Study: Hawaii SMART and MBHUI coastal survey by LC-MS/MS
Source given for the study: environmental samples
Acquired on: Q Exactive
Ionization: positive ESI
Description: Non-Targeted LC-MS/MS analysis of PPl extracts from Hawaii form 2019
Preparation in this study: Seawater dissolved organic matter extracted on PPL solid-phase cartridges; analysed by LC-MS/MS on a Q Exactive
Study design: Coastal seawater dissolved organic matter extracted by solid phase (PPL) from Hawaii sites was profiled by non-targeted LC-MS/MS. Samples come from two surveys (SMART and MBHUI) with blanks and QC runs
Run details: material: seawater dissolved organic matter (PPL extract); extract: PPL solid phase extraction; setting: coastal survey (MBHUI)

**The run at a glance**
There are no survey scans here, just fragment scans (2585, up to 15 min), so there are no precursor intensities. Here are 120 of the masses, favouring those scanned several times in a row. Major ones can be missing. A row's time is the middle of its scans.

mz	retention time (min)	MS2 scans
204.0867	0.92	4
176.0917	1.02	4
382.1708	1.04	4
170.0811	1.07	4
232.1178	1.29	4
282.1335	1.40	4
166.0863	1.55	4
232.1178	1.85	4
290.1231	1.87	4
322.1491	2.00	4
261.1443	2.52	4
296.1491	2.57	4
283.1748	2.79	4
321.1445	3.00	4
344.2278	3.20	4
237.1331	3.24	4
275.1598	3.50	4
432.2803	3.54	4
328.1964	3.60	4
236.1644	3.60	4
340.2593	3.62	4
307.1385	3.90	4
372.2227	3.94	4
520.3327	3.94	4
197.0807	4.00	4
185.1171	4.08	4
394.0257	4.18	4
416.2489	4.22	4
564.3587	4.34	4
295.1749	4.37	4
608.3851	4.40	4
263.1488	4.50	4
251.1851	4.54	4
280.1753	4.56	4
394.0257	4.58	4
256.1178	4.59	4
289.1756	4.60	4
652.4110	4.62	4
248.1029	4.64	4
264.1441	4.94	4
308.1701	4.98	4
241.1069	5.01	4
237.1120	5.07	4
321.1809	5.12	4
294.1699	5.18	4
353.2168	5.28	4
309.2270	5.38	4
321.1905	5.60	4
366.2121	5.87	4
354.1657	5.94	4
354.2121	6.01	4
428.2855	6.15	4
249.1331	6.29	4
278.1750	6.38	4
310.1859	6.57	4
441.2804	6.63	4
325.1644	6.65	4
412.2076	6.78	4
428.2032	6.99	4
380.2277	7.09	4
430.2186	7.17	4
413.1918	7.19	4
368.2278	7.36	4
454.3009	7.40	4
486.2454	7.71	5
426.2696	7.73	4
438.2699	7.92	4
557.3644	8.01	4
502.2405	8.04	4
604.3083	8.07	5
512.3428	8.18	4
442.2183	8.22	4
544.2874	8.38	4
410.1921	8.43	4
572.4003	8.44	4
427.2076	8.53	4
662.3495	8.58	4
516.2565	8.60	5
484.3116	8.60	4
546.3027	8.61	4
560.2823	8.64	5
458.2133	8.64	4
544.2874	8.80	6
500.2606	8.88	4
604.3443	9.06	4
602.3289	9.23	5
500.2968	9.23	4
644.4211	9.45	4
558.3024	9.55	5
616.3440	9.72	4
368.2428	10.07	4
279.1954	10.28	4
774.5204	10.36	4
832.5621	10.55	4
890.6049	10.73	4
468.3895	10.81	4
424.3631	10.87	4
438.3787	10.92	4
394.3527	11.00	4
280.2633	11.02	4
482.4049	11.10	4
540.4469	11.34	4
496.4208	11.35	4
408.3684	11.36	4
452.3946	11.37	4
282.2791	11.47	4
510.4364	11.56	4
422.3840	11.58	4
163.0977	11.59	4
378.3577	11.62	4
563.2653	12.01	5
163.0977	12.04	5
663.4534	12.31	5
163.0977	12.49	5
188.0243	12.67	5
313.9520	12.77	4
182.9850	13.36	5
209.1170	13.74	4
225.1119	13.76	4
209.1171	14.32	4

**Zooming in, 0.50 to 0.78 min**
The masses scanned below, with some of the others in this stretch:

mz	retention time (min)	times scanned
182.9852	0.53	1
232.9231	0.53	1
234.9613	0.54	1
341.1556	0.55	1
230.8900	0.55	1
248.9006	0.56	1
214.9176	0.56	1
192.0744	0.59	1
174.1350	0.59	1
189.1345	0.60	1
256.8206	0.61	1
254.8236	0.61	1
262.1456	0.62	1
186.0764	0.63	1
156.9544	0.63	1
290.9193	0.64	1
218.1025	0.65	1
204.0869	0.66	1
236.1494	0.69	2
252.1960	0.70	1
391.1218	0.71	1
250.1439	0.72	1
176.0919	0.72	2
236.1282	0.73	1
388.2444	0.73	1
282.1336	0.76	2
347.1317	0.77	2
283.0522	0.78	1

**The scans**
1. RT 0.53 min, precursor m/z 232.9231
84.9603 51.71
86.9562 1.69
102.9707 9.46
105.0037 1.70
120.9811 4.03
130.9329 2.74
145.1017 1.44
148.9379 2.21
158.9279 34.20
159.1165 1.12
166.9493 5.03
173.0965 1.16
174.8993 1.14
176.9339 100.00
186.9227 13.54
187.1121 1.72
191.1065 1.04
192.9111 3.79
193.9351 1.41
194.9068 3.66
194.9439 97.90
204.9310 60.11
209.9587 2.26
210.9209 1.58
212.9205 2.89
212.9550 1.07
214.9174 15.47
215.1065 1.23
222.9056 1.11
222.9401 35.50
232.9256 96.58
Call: Likely inorganic or metal-containing ion.

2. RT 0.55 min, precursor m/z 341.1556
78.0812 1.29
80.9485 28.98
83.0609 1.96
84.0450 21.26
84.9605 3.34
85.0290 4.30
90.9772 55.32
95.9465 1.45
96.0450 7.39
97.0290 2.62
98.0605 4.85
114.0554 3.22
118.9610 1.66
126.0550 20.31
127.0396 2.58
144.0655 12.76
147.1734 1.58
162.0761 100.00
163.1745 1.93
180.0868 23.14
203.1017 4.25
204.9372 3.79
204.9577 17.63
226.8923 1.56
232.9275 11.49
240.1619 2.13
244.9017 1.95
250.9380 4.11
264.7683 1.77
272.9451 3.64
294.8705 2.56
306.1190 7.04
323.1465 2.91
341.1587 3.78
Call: C12H25N2O9+; most likely C12H24N2O9 as [M+H]+. No structure assigned. Class: Organooxygen compounds.
Structure candidates for C12H24N2O9 [M+H]+, most likely first:
0.07 Glycan Chitobiose, NC1C(OC2C(CO)OC(O)C(N)C2O)OC(CO)C(O)C1O
0.06 beta-GlcpN-(1->3)-GlcpN, NC1C(OC2C(N)C(O)OC(CO)C2O)OC(CO)C(O)C1O
0.04 lactosediamine, NC(C=O)C(O)C(OC1OC(CO)C(O)C(O)C1N)C(O)CO
0.83 none of these
Annotated peaks:
m/z 84.0450 C4H6NO+
m/z 85.0290 C4H5O2+
m/z 96.0450 C5H6NO+
m/z 98.0605 C5H8NO+
m/z 126.0550 C6H8NO2+
m/z 144.0655 C6H10NO3+
m/z 162.0761 C6H12NO4+
m/z 180.0868 C6H14NO5+
m/z 306.1190 C12H20NO8+
m/z 341.1587 C12H25N2O9+ precursor

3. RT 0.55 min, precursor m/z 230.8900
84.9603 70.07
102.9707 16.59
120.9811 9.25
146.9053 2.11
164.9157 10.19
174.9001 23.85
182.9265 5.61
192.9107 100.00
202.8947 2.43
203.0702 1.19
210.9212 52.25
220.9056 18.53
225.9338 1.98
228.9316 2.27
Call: Likely inorganic or metal-containing ion.

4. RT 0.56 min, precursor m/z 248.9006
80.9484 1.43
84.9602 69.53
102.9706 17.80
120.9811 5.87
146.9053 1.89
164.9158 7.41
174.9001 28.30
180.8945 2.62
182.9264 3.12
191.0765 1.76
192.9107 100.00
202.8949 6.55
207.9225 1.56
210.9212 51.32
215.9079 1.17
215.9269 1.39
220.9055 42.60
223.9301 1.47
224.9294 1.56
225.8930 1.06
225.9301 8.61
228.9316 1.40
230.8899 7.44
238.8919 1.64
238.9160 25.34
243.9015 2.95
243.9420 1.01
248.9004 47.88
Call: Likely inorganic or metal-containing ion.

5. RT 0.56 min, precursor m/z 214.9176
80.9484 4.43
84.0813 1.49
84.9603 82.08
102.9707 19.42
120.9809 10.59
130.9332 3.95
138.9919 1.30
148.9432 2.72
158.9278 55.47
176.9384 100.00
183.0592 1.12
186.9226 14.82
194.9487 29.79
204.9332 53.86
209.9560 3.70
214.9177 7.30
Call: Likely inorganic or metal-containing ion.

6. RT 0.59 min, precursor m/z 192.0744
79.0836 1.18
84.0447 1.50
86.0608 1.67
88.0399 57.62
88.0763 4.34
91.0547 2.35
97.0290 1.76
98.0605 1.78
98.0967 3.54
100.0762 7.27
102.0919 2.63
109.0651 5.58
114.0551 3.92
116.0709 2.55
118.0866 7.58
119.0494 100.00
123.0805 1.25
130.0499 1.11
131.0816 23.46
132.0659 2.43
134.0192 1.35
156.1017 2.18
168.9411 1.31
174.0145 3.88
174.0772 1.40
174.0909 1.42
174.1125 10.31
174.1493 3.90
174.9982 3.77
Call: By mass alone: 131.0816 C5H11N2O2+, 118.0866 C5H12NO2+, 100.0762 C5H10NO+, 88.0399 C3H6NO2+. No formula scored well. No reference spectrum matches.

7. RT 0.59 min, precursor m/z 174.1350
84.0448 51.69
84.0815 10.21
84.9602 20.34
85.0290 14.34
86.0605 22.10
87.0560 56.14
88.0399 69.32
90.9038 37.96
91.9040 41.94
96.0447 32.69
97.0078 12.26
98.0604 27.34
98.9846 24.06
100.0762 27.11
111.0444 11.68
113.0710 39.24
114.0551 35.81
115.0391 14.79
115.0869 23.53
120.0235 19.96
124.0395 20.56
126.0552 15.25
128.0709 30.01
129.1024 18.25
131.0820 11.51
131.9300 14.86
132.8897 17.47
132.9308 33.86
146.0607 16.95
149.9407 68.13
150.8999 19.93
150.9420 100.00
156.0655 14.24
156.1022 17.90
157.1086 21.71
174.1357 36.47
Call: Ion formula probably C6H16N5O+. This spectrum alone may not be enough to confirm it.

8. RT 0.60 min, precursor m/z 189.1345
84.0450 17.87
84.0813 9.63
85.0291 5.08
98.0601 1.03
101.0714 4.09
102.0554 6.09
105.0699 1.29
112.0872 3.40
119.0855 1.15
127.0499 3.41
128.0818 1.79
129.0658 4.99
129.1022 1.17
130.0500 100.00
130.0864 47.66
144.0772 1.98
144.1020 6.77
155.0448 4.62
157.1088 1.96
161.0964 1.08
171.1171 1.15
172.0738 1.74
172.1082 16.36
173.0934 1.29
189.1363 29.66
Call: Ion formula probably C7H17N4O2+.

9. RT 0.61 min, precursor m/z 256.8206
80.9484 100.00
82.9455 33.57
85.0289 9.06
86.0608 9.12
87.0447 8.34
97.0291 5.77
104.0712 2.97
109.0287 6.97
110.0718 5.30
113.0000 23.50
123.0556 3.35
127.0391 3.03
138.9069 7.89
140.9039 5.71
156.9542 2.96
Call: Likely inorganic or metal-containing ion. This scan alone may not settle the call.

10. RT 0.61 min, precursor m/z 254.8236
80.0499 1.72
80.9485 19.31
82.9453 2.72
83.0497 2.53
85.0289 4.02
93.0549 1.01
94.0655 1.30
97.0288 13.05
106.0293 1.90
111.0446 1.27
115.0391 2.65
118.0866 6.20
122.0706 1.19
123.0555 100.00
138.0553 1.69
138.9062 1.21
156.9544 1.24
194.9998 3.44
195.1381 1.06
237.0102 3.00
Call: Reads as salt cluster ion (Cl4Na5+). This scan alone may not settle the call.

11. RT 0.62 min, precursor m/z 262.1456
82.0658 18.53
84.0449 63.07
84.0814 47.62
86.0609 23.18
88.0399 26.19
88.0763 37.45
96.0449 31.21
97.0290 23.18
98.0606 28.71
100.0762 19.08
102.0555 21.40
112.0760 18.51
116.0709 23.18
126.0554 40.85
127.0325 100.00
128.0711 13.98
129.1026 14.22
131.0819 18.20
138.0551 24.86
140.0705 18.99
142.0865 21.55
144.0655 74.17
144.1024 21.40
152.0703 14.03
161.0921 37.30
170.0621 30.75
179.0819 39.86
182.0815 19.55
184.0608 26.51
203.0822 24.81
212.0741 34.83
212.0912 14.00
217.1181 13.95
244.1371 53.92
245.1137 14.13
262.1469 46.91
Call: Precursor loses H2O to 244.1371. By mass alone: 144.1024 C7H14NO2+, 142.0865 C7H12NO2+, 138.0551 C7H8NO2+, 128.0711 C6H10NO2+, 126.0554 C6H8NO2+, 116.0709 C5H10NO2+, 112.0760 C6H10NO+, 102.0555 C4H8NO2+, 100.0762 C5H10NO+, 98.0606 C5H8NO+, 97.0290 C5H5O2+, 96.0449 C5H6NO+, 88.0763 C4H10NO+, 88.0399 C3H6NO2+, 84.0814 C5H10N+, 84.0449 C4H6NO+, 82.0658 C5H8N+. Possible markers: 84.0814 (lysine or pipecolate immonium), 84.0449 (glutamate or glutamine fragment). No formula scored well. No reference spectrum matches.

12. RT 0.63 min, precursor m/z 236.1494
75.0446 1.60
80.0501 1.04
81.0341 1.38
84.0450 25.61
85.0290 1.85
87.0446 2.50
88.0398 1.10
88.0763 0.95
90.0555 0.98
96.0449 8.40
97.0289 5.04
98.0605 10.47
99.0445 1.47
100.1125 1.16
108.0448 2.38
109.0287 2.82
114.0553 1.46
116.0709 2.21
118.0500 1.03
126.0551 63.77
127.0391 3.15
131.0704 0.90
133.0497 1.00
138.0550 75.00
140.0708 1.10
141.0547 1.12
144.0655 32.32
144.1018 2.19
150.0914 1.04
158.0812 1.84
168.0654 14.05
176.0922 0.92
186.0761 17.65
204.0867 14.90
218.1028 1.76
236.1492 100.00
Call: No formula scored well. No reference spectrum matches.

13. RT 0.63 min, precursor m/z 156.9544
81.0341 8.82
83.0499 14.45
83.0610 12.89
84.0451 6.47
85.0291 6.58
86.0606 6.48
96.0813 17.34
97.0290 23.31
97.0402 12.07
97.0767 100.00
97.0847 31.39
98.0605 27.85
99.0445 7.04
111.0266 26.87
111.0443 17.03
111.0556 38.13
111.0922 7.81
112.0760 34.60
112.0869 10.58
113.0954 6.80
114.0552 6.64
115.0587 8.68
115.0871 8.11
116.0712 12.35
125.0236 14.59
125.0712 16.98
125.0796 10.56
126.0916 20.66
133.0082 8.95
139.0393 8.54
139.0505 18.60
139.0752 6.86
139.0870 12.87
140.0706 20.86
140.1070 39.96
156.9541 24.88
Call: No formula scored well. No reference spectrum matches.

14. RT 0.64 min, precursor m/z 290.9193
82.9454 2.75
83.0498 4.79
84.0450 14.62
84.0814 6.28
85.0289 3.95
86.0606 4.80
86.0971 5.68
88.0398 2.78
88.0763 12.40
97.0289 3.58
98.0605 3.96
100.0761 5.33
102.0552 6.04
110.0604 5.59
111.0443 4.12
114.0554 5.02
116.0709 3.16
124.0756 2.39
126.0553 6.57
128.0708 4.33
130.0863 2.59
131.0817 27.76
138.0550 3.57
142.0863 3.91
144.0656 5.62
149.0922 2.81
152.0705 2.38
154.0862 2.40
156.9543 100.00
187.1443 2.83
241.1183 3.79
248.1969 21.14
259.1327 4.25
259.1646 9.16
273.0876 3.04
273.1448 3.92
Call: By mass alone: 88.0763 C4H10NO+, 86.0971 C5H12N+, 84.0814 C5H10N+, 84.0450 C4H6NO+. No formula scored well. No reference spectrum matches.

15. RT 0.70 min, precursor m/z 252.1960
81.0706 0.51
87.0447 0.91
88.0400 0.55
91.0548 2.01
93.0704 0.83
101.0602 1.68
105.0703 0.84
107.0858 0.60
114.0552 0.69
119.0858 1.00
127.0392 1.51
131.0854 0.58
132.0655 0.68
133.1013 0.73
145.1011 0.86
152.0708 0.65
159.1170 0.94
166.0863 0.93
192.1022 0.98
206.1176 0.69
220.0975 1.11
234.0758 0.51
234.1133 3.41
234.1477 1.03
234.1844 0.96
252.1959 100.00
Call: The ion is C15H26NO2+.
Annotated peaks:
m/z 81.0706 C6H9+
m/z 87.0447 C4H7O2+
m/z 88.0400 C3H6NO2+
m/z 91.0548 C7H7+
m/z 93.0704 C7H9+
m/z 101.0602 C5H9O2+
m/z 105.0703 C8H9+
m/z 107.0858 C8H11+
m/z 114.0552 C5H8NO2+
m/z 119.0858 C9H11+
m/z 131.0854 C10H11+
m/z 133.1013 C10H13+
m/z 152.0708 C8H10NO2+
m/z 159.1170 C12H15+
m/z 166.0863 C9H12NO2+
m/z 252.1959 C15H26NO2+ precursor

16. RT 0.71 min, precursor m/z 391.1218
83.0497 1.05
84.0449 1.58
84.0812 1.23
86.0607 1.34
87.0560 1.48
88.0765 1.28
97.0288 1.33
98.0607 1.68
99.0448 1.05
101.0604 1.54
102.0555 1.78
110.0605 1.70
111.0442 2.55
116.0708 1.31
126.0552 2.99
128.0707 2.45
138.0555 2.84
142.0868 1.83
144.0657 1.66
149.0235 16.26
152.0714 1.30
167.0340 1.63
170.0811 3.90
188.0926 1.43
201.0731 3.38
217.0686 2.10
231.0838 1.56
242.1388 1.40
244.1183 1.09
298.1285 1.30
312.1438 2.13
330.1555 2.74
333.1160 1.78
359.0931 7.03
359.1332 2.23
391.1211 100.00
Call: By mass alone: 152.0714 C8H10NO2+, 149.0235 C8H5O3+, 144.0657 C6H10NO3+, 142.0868 C7H12NO2+, 138.0555 C7H8NO2+, 128.0707 C6H10NO2+, 126.0552 C6H8NO2+, 116.0708 C5H10NO2+, 111.0442 C6H7O2+, 110.0605 C6H8NO+, 102.0555 C4H8NO2+, 101.0604 C5H9O2+, 99.0448 C5H7O2+, 98.0607 C5H8NO+, 97.0288 C5H5O2+, 86.0607 C4H8NO+, 84.0812 C5H10N+, 84.0449 C4H6NO+, 83.0497 C5H7O+. Possible markers: 149.0235 (phthalate). No formula scored well. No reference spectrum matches.

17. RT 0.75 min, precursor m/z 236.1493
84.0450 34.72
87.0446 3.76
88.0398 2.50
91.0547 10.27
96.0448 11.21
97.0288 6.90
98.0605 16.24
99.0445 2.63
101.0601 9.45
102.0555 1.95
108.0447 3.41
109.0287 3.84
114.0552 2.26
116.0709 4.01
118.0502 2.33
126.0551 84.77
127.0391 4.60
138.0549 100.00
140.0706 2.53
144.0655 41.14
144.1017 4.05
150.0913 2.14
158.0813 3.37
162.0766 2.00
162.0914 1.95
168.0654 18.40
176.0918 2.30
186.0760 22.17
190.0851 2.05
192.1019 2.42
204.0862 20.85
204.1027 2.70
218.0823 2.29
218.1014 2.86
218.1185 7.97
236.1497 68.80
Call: By mass alone: 101.0601 C5H9O2+. No formula scored well. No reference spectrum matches.

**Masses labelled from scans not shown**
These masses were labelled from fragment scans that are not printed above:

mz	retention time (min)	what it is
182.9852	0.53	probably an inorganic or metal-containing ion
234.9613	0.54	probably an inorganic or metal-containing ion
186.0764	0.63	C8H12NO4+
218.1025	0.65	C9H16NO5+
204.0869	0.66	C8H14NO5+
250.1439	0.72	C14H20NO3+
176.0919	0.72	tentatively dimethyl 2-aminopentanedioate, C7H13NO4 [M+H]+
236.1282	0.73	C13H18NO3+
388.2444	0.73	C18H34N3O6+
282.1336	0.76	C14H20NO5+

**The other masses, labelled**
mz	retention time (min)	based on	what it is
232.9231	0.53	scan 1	probably an inorganic or metal-containing ion
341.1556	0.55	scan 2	probably C12H24N2O9 [M+H]+
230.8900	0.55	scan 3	probably an inorganic or metal-containing ion
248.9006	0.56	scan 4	probably an inorganic or metal-containing ion
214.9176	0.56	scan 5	probably an inorganic or metal-containing ion
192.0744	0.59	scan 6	unknown
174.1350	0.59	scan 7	tentatively C6H16N5O+
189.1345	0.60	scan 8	tentatively C7H17N4O2+
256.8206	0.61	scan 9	probably an inorganic or metal-containing ion
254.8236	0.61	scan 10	probably a salt cluster ion
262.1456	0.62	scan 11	unknown
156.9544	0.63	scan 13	unknown
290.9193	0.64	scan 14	unknown
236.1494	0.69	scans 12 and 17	unknown
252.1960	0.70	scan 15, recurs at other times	C15H26NO2+ (perhaps background, or a peak's tail)
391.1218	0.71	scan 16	unknown
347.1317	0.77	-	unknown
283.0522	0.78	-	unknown